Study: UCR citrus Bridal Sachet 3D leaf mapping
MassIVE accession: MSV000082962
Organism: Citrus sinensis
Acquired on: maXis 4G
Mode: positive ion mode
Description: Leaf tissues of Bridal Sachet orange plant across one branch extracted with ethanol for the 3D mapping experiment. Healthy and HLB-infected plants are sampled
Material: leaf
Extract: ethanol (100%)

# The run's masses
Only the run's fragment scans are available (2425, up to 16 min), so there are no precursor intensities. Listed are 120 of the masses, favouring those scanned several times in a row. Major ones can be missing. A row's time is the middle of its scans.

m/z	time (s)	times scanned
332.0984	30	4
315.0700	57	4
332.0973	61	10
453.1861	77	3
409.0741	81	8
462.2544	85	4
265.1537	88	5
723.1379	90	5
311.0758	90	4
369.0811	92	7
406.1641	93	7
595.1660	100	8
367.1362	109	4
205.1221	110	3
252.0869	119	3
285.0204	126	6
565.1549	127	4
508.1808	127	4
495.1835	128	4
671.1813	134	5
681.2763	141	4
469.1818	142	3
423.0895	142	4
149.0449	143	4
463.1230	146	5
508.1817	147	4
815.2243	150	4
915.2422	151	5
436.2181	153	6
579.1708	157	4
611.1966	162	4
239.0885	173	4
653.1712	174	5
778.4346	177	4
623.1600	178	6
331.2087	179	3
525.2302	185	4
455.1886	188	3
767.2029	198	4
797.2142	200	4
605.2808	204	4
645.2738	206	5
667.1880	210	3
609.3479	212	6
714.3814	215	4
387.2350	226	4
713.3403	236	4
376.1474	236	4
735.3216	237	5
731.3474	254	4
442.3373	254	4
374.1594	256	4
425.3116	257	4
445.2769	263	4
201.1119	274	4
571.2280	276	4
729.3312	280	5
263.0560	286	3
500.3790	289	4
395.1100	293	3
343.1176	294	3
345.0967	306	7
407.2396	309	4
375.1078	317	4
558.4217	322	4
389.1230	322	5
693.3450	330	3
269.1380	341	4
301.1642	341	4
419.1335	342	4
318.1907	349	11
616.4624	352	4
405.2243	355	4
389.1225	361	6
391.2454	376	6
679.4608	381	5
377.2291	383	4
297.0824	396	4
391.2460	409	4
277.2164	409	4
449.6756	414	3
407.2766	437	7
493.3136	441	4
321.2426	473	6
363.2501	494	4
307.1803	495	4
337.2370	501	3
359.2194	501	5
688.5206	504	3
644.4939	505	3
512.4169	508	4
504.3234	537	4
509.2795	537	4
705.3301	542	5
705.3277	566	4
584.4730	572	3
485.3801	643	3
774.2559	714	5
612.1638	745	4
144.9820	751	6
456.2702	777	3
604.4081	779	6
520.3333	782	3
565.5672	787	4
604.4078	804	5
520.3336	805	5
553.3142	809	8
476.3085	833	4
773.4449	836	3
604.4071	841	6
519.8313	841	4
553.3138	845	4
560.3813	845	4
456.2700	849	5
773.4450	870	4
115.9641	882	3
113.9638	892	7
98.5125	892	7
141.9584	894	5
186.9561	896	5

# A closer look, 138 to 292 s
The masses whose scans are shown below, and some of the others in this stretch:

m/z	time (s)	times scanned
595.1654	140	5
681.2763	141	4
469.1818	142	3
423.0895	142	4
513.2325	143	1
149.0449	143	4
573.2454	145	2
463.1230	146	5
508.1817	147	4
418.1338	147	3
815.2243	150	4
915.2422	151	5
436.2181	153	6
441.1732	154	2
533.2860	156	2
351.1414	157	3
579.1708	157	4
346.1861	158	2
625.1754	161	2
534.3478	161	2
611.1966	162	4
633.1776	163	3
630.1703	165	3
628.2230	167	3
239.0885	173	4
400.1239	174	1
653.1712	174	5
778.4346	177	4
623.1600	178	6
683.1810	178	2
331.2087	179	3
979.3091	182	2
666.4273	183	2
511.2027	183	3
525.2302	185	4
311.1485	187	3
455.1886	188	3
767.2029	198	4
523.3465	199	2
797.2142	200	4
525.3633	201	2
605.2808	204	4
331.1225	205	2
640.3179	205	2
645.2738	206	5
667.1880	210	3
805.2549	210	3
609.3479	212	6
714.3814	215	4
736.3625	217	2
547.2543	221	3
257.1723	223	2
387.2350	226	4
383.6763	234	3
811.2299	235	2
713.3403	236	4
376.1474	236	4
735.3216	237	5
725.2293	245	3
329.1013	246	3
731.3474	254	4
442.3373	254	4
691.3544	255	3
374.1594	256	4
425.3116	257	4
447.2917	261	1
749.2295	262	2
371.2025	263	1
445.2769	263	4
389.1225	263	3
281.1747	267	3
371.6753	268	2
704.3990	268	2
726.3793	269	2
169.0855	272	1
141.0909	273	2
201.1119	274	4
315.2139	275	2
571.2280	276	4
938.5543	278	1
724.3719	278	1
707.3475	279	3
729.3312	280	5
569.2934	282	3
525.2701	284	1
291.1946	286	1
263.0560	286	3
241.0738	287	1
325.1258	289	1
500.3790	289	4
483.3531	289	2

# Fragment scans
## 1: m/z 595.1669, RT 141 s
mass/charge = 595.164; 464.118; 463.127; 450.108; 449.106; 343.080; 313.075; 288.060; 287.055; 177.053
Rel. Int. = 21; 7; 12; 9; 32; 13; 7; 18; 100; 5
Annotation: [M+H]+ of C27H30O15. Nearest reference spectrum kaempferol-3-O-rutinoside, CC1OC(OCC2OC(Oc3c(-c4ccc(O)cc4)oc4cc(O)cc(O)c4c3=O)C(O)C(O)C2O)C(O)C(O)C1O; the fit is partial, so an isomer is as likely. Ambiguous: Luteolin 7-rutinoside (CC1OC(OCC2OC(Oc3cc(O)c4c(=O)cc(-c5ccc(O)c(O)c5)oc4c3)C(O)C(O)C2O)C(O)C(O)C1O) fits too.
Peak formulas, by exact mass: 287.055: C15H11O6+; 449.106: C21H21O11+ (loss of C6H10O4); 595.164: C27H31O15+ (precursor)

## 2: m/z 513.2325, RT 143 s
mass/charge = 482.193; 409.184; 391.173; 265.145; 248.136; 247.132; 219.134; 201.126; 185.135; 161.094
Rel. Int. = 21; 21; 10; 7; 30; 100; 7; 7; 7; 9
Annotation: Best ion formula, uncertain: C25H37O11+. Estimated probability 0.60.
Peak formulas, by exact mass: 161.094: C11H13O+; 201.126: C14H17O+; 247.132: C15H19O3+; 391.173: C21H27O7+ (loss of C4H10O4); 409.184: C21H29O8+ (loss of C4H8O3)

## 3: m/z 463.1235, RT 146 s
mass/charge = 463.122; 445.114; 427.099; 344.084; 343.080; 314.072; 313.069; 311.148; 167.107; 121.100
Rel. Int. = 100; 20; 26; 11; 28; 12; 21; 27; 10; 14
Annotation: Ion formula C22H23O11+; adduct and structure open. Estimated probability 0.97.
Peak formulas, by exact mass: 121.100: C9H13+; 167.107: C10H15O2+; 313.069: C17H13O6+ (loss of C5H10O5); 343.080: C18H15O7+ (loss of C4H8O4); 427.099: C22H19O9+ (loss of 2 H2O); 445.114: C22H21O10+ (loss of H2O); 463.122: C22H23O11+ (precursor)

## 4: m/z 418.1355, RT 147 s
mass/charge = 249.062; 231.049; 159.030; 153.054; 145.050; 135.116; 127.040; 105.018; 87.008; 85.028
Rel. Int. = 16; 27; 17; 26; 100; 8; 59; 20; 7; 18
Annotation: Likely formula C17H20O11 ([M+NH4]+, ion C17H24NO11+). Estimated probability 0.98.
Peak formulas, by exact mass: 85.028: C4H5O2+; 87.008: C3H3O3+; 105.018: C3H5O4+; 127.040: C6H7O3+; 135.116: C10H15+; 145.050: C6H9O4+; 153.054: C8H9O3+; 159.030: C6H7O5+; 231.049: C9H11O7+ (loss of C8H13NO4)
Ranked candidates for C17H20O11 [M+NH4]+: COC(=O)c1ccccc1OC1OC(COC(=O)CC(=O)O)C(O)C(O)C1O (in silico) 11%; none of these 89%

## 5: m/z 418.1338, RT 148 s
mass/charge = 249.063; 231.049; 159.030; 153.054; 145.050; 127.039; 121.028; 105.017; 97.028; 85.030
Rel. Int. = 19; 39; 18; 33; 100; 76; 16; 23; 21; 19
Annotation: Likely formula C17H20O11 ([M+NH4]+, ion C17H24NO11+). Estimated probability 0.96.
Peak formulas, by exact mass: 97.028: C5H5O2+; 105.017: C3H5O4+; 121.028: C7H5O2+; 127.039: C6H7O3+; 145.050: C6H9O4+; 153.054: C8H9O3+; 231.049: C9H11O7+ (loss of C8H13NO4)
Ranked candidates for C17H20O11 [M+NH4]+: COC(=O)c1ccccc1OC1OC(COC(=O)CC(=O)O)C(O)C(O)C1O (in silico) 11%; none of these 89%

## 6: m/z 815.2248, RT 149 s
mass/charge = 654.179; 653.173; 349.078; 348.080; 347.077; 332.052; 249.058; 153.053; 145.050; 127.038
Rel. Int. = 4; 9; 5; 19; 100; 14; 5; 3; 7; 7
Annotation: Likely formula C35H42O22 ([M+H]+, ion C35H43O22+). Estimated probability 0.93.
Peak formulas, by exact mass: 127.038: C6H7O3+; 145.050: C6H9O4+; 249.058: C9H13O8+; 349.078: C13H17O11+
Ranked candidates for C35H42O22 [M+H]+: COc1cc(-c2oc3c(OC)c(O)cc(O)c3c(=O)c2OC2OC(COC(=O)CC(C)(O)CC(=O)OC3OC(CO)C(O)C(O)C3O)C(O)C(O)C2O)ccc1O 16%; none of these 84%

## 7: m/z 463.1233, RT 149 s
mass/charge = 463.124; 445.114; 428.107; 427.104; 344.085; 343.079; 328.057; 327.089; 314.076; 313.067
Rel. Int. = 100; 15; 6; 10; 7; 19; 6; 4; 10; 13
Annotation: Ion formula C22H23O11+; adduct and structure open. Estimated probability 1.00. Likely class: Flavonoids.
Peak formulas, by exact mass: 313.067: C17H13O6+ (loss of C5H10O5); 343.079: C18H15O7+ (loss of C4H8O4); 427.104: C22H19O9+ (loss of 2 H2O); 445.114: C22H21O10+ (loss of H2O); 463.124: C22H23O11+ (precursor)

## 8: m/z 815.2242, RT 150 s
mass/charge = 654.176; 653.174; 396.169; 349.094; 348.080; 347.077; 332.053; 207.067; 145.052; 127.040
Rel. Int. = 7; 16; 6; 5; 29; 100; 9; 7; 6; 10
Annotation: Likely formula C35H42O22 ([M+H]+, ion C35H43O22+). Estimated probability 0.91.
Peak formulas, by exact mass: 127.040: C6H7O3+; 347.077: C17H15O8+
Ranked candidates for C35H42O22 [M+H]+: COc1cc(-c2oc3c(OC)c(O)cc(O)c3c(=O)c2OC2OC(COC(=O)CC(C)(O)CC(=O)OC3OC(CO)C(O)C(O)C3O)C(O)C(O)C2O)ccc1O 16%; none of these 84%

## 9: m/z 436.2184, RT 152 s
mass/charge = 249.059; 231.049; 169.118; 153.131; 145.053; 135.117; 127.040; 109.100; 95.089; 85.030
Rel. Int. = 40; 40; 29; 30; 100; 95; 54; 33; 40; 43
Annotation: Ion formula C19H34NO10+; adduct and structure open. Estimated probability 0.92.
Peak formulas, by exact mass: 85.030: C4H5O2+; 109.100: C8H13+; 127.040: C6H7O3+; 135.117: C10H15+; 231.049: C9H11O7+; 249.059: C9H13O8+ (loss of C10H21NO2)

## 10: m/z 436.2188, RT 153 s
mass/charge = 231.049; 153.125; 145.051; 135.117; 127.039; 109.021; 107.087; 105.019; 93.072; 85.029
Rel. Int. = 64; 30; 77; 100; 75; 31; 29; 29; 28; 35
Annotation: Ion formula C19H34NO10+; adduct and structure open. Estimated probability 0.96.
Peak formulas, by exact mass: 85.029: C4H5O2+; 105.019: C3H5O4+; 107.087: C8H11+; 127.039: C6H7O3+; 135.117: C10H15+; 231.049: C9H11O7+

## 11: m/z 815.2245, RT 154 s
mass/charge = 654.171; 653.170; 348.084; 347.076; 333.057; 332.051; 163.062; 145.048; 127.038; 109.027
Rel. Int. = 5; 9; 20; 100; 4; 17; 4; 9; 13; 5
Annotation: Likely formula C35H42O22 ([M+H]+, ion C35H43O22+). Estimated probability 0.92.
Peak formulas, by exact mass: 109.027: C6H5O2+; 127.038: C6H7O3+; 145.048: C6H9O4+; 347.076: C17H15O8+; 653.170: C29H33O17+ (loss of C6H10O5)
Ranked candidates for C35H42O22 [M+H]+: COc1cc(-c2oc3c(OC)c(O)cc(O)c3c(=O)c2OC2OC(COC(=O)CC(C)(O)CC(=O)OC3OC(CO)C(O)C(O)C3O)C(O)C(O)C2O)ccc1O 16%; none of these 84%

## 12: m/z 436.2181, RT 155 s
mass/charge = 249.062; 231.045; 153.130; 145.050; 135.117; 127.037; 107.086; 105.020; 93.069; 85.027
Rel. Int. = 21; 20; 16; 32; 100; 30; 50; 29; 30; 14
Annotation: Ion formula C19H34NO10+; adduct and structure open. Estimated probability 1.00.
Peak formulas, by exact mass: 85.027: C4H5O2+; 93.069: C7H9+; 107.086: C8H11+; 127.037: C6H7O3+; 135.117: C10H15+; 145.050: C6H9O4+; 249.062: C9H13O8+ (loss of C10H21NO2)

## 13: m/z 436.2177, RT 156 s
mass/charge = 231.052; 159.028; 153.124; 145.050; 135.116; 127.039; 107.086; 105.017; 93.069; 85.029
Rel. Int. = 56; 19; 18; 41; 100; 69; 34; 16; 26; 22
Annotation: Ion formula C19H34NO10+; adduct and structure open. Estimated probability 1.00. Likely class: Prenol lipids.
Peak formulas, by exact mass: 85.029: C4H5O2+; 93.069: C7H9+; 105.017: C3H5O4+; 107.086: C8H11+; 127.039: C6H7O3+; 135.116: C10H15+; 145.050: C6H9O4+; 159.028: C6H7O5+

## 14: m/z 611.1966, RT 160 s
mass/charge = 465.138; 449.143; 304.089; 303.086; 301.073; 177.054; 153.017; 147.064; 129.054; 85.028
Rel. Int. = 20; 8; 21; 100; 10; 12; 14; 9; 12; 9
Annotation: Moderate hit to Hesperidin, COc1ccc(C2CC(=O)c3c(O)cc(OC4OC(COC5OC(C)C(O)C(O)C5O)C(O)C(O)C4O)cc3O2)cc1O; C28H34O15 as [M+H]+. The formula is firmer than the structure. Ambiguous: 7-[(2-O-alpha-L-Rhamnopyranosyl-beta-D-glucopyranosyl)oxy]-4',5-dihydroxy-3'-methoxyflavanone (COc1cc(C2CC(=O)c3c(O)cc(OC4OC(CO)C(O)C(O)C4OC4OC(C)C(O)C(O)C4O)cc3O2)ccc1O) fits too.
Peak formulas, by exact mass: 85.028: C4H5O2+; 129.054: C6H9O3+; 147.064: C6H11O4+; 153.017: C7H5O4+; 177.054: C10H9O3+; 303.086: C16H15O6+; 449.143: C22H25O10+ (loss of C6H10O5); 465.138: C22H25O11+ (loss of C6H10O4)

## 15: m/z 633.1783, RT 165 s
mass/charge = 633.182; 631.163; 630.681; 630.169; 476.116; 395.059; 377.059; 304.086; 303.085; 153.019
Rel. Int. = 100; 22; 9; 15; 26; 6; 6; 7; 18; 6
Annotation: Appears at about the same time as scan 14, and the two masses fit one molecule, C28H34O15, as [M+H]+ there and [M+Na]+ here. Going by this scan only: [M+Na]+ of C28H34O15; probably COc1cc(C2CC(=O)c3c(O)cc(OC4OC(CO)C(O)C(O)C4OC4OC(C)C(O)C(O)C4O)cc3O2)ccc1O or a near isomer. Estimated probability 0.79.
Peak formulas, by exact mass: 153.019: C7H5O4+; 377.059: C19H14NaO7+; 633.182: C28H34NaO15+ (precursor)

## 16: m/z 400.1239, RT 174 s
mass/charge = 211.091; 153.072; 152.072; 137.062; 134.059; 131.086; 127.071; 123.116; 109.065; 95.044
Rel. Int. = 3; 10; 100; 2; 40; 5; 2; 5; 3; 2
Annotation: Likely formula C17H21NO10 ([M+H]+, ion C17H22NO10+). Estimated probability 0.93.
Peak formulas, by exact mass: 123.116: C9H15+; 131.086: C10H11+; 134.059: C8H8NO+; 152.072: C8H10NO2+
Ranked candidates for C17H21NO10 [M+H]+: CNc1ccccc1C(=O)OC1OC(COC(=O)CC(=O)O)C(O)C(O)C1O (in silico) 14%; none of these 86%

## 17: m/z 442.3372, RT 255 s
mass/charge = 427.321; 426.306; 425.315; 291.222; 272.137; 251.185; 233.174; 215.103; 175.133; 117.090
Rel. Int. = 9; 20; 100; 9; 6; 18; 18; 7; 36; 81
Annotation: Best ion formula, uncertain: C21H48NO8+. This ion alone may not settle the call. Estimated probability 0.74.
Peak formulas, by exact mass: 117.090: C6H13O2+; 175.133: C9H19O3+; 233.174: C12H25O4+; 251.185: C12H27O5+ (loss of C9H21NO3); 426.306: C20H44NO8+ (loss of CH4)

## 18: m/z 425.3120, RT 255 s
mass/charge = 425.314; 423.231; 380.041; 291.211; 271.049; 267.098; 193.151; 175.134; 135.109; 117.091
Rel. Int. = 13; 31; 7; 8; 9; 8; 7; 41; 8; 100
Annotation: Likely PPG (7), CC(O)COC(C)COC(C)COC(C)COC(C)COC(C)COC(C)CO (C21H44O8, [M+H]+). Estimated probability 0.83.
Peak formulas, by exact mass: 117.091: C6H13O2+; 175.134: C9H19O3+; 425.314: C21H45O8+ (precursor)
Ranked candidates for C21H44O8 [M+H]+: PPG (7), CC(O)COC(C)COC(C)COC(C)COC(C)COC(C)COC(C)CO 83%; none of these 17%

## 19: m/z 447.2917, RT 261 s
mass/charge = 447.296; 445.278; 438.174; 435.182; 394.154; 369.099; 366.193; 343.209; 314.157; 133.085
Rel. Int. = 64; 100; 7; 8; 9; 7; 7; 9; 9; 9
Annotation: Comes out with scan 18, and the two masses fit one molecule, C21H44O8, as [M+H]+ there and [M+Na]+ here. That would make the ion C21H44NaO8+.

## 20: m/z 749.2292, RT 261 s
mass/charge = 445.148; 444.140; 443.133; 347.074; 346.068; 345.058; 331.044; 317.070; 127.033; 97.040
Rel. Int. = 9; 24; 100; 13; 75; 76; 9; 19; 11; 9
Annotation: Best ion formula, uncertain: C35H41O18+. Estimated probability 0.81.
Peak formulas, by exact mass: 317.070: C9H17O12+; 331.044: C16H11O8+; 345.058: C17H13O8+; 443.133: C23H23O9+; 445.148: C23H25O9+

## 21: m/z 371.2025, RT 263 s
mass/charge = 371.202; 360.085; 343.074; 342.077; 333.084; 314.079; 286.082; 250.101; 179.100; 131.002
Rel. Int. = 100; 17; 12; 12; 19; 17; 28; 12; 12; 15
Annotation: Unassigned.

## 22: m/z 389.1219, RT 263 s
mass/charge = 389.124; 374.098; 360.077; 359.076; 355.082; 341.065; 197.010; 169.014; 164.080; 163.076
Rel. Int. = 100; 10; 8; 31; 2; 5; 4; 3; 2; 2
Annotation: Likely formula C20H20O8 ([M+H]+, ion C20H21O8+). A better scan would help confirm this. Estimated probability 0.79.
Peak formulas, by exact mass: 163.076: C10H11O2+; 169.014: C7H5O5+; 341.065: C18H13O7+; 355.082: C19H15O7+; 359.076: C18H15O8+ (loss of C2H6); 389.124: C20H21O8+ (precursor)

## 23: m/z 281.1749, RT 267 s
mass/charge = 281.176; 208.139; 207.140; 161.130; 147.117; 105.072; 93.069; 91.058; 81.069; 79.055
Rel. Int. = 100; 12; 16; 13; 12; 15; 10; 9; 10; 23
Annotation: Ion formula C16H25O4+; adduct and structure open. Estimated probability 0.99.
Peak formulas, by exact mass: 79.055: C6H7+; 81.069: C6H9+; 93.069: C7H9+ (loss of C9H16O4); 147.117: C11H15+ (loss of C5H10O4); 161.130: C12H17+ (loss of C4H8O4); 281.176: C16H25O4+ (precursor)
Ranked candidates for C16H24O4 [M+H]+: CC1CCCC=CC2CC(O)CC2C(O)C=CC(=O)O1 7%; COC(=O)C1C=C(CCC=C(C)C)CCC1C(=O)OC 6%; dimethyl 2-penta-1,3-dienyl-3-prop-1-enylhexanedioate, CC=CC=CC(C(=O)OC)C(C=CC)CCC(=O)OC 5%; none of these 82%

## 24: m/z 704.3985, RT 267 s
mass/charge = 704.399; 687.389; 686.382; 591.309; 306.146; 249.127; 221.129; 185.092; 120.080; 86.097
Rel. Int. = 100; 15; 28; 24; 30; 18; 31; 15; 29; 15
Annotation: Likely formula C34H53N7O9 ([M+H]+, ion C34H54N7O9+). Estimated probability 0.83. Likely class: Carboxylic acids and derivatives. A better scan would help confirm this.
Peak formulas, by exact mass: 86.097: C5H12N+; 120.080: C8H10N+; 185.092: C8H13N2O3+; 221.129: C12H17N2O2+; 591.309: C28H43N6O8+ (loss of C6H11NO); 686.382: C34H52N7O8+ (loss of H2O); 704.399: C34H54N7O9+ (precursor)

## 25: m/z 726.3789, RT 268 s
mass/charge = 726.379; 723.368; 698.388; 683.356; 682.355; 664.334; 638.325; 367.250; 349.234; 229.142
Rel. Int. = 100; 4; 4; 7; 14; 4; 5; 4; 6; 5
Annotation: Elutes with scan 24, and the two masses fit one molecule, C34H53N7O9, as [M+H]+ there and [M+Na]+ here. So this ion is probably C34H53N7NaO9+.
Peak formulas, by exact mass: 698.388: C33H53N7NaO8+ (loss of CO); 726.379: C34H53N7NaO9+ (precursor)

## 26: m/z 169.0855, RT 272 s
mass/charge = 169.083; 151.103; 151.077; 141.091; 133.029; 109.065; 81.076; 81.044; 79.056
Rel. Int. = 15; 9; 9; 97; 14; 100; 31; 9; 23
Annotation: Likely formula C9H12O3 ([M+H]+, ion C9H13O3+). Estimated probability 0.81.
Peak formulas, by exact mass: 109.065: C7H9O+ (loss of C2H4O2); 141.091: C8H13O2+ (loss of CO); 169.083: C9H13O3+ (precursor)
Ranked candidates for C9H12O3 [M+H]+: (6-methyl-2-oxocyclohex-3-en-1-yl) acetate, CC(=O)OC1C(=O)C=CCC1C 13%; (1,5-dimethyl-4-oxocyclopent-2-en-1-yl) acetate, CC(=O)OC1(C)C=CC(=O)C1C 6%; 3-acetyl-3-methylcyclohexane-1,2-dione, CC(=O)C1(C)CCCC(=O)C1=O 5%; none of these 76%

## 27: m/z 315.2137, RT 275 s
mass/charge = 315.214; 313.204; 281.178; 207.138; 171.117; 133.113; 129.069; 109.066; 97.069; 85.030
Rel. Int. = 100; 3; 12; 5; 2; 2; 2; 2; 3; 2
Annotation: Ion formula C15H32NaO5+; adduct and structure open. This ion alone may not settle the call.

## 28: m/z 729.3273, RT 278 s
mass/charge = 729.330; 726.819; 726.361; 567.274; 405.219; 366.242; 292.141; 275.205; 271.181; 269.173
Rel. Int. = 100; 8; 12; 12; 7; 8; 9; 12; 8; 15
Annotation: Best ion formula, uncertain: C33H54NaO16+. This ion alone may not settle the call.

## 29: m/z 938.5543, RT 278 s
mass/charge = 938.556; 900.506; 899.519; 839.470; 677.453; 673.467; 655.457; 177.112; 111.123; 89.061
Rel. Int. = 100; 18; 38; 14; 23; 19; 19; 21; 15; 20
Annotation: Not annotated.

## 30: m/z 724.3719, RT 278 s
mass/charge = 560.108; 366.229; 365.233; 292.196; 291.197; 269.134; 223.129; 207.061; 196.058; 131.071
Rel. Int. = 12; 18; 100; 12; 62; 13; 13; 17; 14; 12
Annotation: Best ion formula, uncertain: C33H58NO16+. This ion alone may not settle the call. Estimated probability 0.67.
Peak formulas, by exact mass: 131.071: C6H11O3+; 196.058: C9H10NO4+; 269.134: C21H17+; 366.229: C20H32NO5+

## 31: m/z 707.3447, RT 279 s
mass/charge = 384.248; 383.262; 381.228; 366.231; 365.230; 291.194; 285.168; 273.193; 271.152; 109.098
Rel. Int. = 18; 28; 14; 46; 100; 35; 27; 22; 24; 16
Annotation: Best ion formula, uncertain: C33H55O16+. A better scan would help confirm this. Estimated probability 0.69.
Peak formulas, by exact mass: 271.152: C14H23O5+; 285.168: C15H25O5+; 291.194: C18H27O3+; 365.230: C21H33O5+; 381.228: C21H33O6+; 383.262: C18H39O8+

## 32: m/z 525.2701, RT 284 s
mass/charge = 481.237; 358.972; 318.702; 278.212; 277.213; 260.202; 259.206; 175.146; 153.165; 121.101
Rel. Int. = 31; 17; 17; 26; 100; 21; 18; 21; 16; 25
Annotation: Small ions: 121.101 C9H13+.

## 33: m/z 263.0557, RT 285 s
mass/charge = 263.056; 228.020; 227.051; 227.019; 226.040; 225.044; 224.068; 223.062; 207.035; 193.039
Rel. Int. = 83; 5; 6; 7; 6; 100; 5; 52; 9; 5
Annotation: Likely siloxane background ion. Estimated probability 0.95.

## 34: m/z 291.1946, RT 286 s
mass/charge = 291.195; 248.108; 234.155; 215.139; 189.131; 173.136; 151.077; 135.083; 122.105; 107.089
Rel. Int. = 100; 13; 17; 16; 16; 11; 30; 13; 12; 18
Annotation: No annotation.

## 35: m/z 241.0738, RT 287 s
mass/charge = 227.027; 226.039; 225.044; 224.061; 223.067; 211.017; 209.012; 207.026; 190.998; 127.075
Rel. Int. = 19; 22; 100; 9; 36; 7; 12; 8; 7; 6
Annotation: Likely siloxane background ion. Estimated probability 0.95.

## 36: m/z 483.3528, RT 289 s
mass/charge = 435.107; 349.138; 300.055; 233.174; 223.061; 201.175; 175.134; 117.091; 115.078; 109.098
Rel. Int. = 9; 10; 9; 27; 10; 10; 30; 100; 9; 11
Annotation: Likely PPG (8), CC(O)COC(C)COC(C)COC(C)COC(C)COC(C)COC(C)COC(C)CO (C24H50O9, [M+H]+). Estimated probability 0.83.
Peak formulas, by exact mass: 117.091: C6H13O2+; 175.134: C9H19O3+; 233.174: C12H25O4+
Ranked candidates for C24H50O9 [M+H]+: PPG (8), CC(O)COC(C)COC(C)COC(C)COC(C)COC(C)COC(C)COC(C)CO 83%; CC(O)COC(C)COC(C)COC(C)COCC(C)OCC(C)OCC(C)OCC(C)O 4%; none of these 13%

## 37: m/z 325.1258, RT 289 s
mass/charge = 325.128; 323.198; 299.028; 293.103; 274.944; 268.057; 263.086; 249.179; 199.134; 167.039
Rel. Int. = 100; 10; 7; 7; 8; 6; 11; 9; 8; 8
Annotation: Ion formula C14H22NaO7+; adduct and structure open. This ion alone may not settle the call.

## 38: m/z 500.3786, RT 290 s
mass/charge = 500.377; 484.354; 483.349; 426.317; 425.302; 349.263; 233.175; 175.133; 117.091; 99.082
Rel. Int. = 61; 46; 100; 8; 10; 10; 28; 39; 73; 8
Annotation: Appears at about the same time as scan 36, and the two masses fit one molecule, C24H50O9, as [M+H]+ there and [M+NH4]+ here. [M+NH4]+ of C24H50O9; probably PPG (8), CC(O)COC(C)COC(C)COC(C)COC(C)COC(C)COC(C)COC(C)CO or a near isomer. Estimated probability 0.88.
Peak formulas, by exact mass: 117.091: C6H13O2+; 175.133: C9H19O3+; 233.175: C12H25O4+; 483.349: C24H51O9+ (loss of NH3); 500.377: C24H54NO9+ (precursor)
Ranked candidates for C24H50O9 [M+NH4]+: PPG (8), CC(O)COC(C)COC(C)COC(C)COC(C)COC(C)COC(C)COC(C)CO 43%; CC(O)COC(C)COC(C)COC(C)COCC(C)OCC(C)OCC(C)OCC(C)O 8%; OCCCOCCCOCCCOCCCOCCCOCCCOCCCOCCCO 4%; none of these 45%

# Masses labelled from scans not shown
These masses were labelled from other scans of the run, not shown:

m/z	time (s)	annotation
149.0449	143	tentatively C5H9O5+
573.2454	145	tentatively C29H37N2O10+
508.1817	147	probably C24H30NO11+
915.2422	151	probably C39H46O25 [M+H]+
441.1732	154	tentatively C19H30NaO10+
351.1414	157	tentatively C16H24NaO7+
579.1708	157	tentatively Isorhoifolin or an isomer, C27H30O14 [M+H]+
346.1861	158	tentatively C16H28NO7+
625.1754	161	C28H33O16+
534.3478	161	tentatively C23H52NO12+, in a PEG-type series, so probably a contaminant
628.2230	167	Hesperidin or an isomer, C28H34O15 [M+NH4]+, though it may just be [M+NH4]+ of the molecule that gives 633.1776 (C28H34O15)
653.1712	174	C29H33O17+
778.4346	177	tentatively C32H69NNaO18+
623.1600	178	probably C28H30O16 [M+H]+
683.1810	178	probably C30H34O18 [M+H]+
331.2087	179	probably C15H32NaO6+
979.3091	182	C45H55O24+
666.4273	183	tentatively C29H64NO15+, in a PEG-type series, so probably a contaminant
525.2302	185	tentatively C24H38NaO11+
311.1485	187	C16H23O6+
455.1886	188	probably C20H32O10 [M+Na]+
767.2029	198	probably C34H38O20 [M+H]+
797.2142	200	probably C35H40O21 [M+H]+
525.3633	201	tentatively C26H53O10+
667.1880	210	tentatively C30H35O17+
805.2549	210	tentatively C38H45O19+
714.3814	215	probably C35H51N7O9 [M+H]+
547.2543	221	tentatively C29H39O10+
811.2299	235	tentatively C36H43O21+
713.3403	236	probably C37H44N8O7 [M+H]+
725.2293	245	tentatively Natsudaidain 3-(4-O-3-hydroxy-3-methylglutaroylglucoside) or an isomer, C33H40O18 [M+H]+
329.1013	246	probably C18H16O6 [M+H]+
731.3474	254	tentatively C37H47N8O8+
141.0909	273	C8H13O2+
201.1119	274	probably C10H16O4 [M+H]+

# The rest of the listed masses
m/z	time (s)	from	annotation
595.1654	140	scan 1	tentatively kaempferol-3-O-rutinoside or an isomer, C27H30O15 [M+H]+
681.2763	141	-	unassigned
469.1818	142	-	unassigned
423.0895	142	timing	probably [M+Na]+ of the molecule that gives 418.1338 (C17H20O11)
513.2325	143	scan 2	tentatively C25H37O11+
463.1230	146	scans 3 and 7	C22H23O11+
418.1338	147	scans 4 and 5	probably C17H20O11 [M+NH4]+
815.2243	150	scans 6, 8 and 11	probably C35H42O22 [M+H]+
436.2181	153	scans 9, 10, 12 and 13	C19H34NO10+
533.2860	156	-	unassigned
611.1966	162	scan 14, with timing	tentatively Hesperidin or an isomer, C28H34O15 [M+H]+, though it may just be [M+H]+ of the molecule that gives 633.1776 (C28H34O15)
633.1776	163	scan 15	likely COc1cc(C2CC(=O)c3c(O)cc(OC4OC(CO)C(O)C(O)C4OC4OC(C)C(O)C(O)C4O)cc3O2)ccc1O or an isomer, C28H34O15 [M+Na]+
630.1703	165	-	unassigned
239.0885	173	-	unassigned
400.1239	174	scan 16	probably C17H21NO10 [M+H]+
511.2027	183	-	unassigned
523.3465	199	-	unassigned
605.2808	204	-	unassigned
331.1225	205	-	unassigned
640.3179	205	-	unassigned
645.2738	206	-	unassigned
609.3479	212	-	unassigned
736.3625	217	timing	probably [M+Na]+ of the molecule that gives 714.3814 (C35H51N7O9)
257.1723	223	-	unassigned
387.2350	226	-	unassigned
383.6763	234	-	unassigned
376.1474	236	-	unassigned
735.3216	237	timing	probably [M+Na]+ of the molecule that gives 713.3403 (C37H44N8O7)
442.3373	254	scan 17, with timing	probably [M+NH4]+ of the molecule that gives 425.3116 (likely PPG (7)), usually a lab contaminant
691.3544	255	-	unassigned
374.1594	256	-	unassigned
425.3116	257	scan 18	likely PPG (7), C21H44O8 [M+H]+, usually a lab contaminant
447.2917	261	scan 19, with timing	probably [M+Na]+ of the molecule that gives 425.3116 (likely PPG (7)), usually a lab contaminant
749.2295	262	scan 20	tentatively C35H41O18+
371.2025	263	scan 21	unassigned
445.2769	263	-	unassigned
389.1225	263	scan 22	probably C20H20O8 [M+H]+
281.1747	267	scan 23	C16H25O4+
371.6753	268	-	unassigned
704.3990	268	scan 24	probably C34H53N7O9 [M+H]+
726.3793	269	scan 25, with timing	probably [M+Na]+ of the molecule that gives 704.3990 (C34H53N7O9)
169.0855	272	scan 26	probably C9H12O3 [M+H]+
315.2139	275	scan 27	probably C15H32NaO5+
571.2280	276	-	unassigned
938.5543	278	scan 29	unassigned
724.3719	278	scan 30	tentatively C33H58NO16+
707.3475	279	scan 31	tentatively C33H55O16+
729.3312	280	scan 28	tentatively C33H54NaO16+
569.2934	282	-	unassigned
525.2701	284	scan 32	unassigned
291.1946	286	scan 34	unassigned
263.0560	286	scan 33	probably a siloxane background ion
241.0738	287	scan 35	probably a siloxane background ion
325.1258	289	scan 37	probably C14H22NaO7+
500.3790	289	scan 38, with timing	probably [M+NH4]+ of the molecule that gives 483.3531 (likely PPG (8)), usually a lab contaminant
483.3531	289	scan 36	likely PPG (8), C24H50O9 [M+H]+, usually a lab contaminant

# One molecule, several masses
- At 147 s, 2 masses probably come from one molecule, C17H20O11: 418.1338 [M+NH4]+ and 423.0895 [M+Na]+.
- At 215 s, 2 masses probably come from one molecule, C35H51N7O9: 714.3814 [M+H]+ and 736.3625 [M+Na]+.
- At 236 s, 2 masses probably come from one molecule, C37H44N8O7: 713.3403 [M+H]+ and 735.3216 [M+Na]+.
- At 257 s, 3 masses probably come from one molecule, likely PPG (7) (C21H44O8), usually a lab contaminant: 425.3116 [M+H]+, 447.2917 [M+Na]+ and 442.3373 [M+NH4]+.
- At 268 s, 2 masses probably come from one molecule, C34H53N7O9: 704.3990 [M+H]+ and 726.3793 [M+Na]+.
- At 289 s, 2 masses probably come from one molecule, likely PPG (8) (C24H50O9), usually a lab contaminant: 483.3531 [M+H]+ and 500.3790 [M+NH4]+.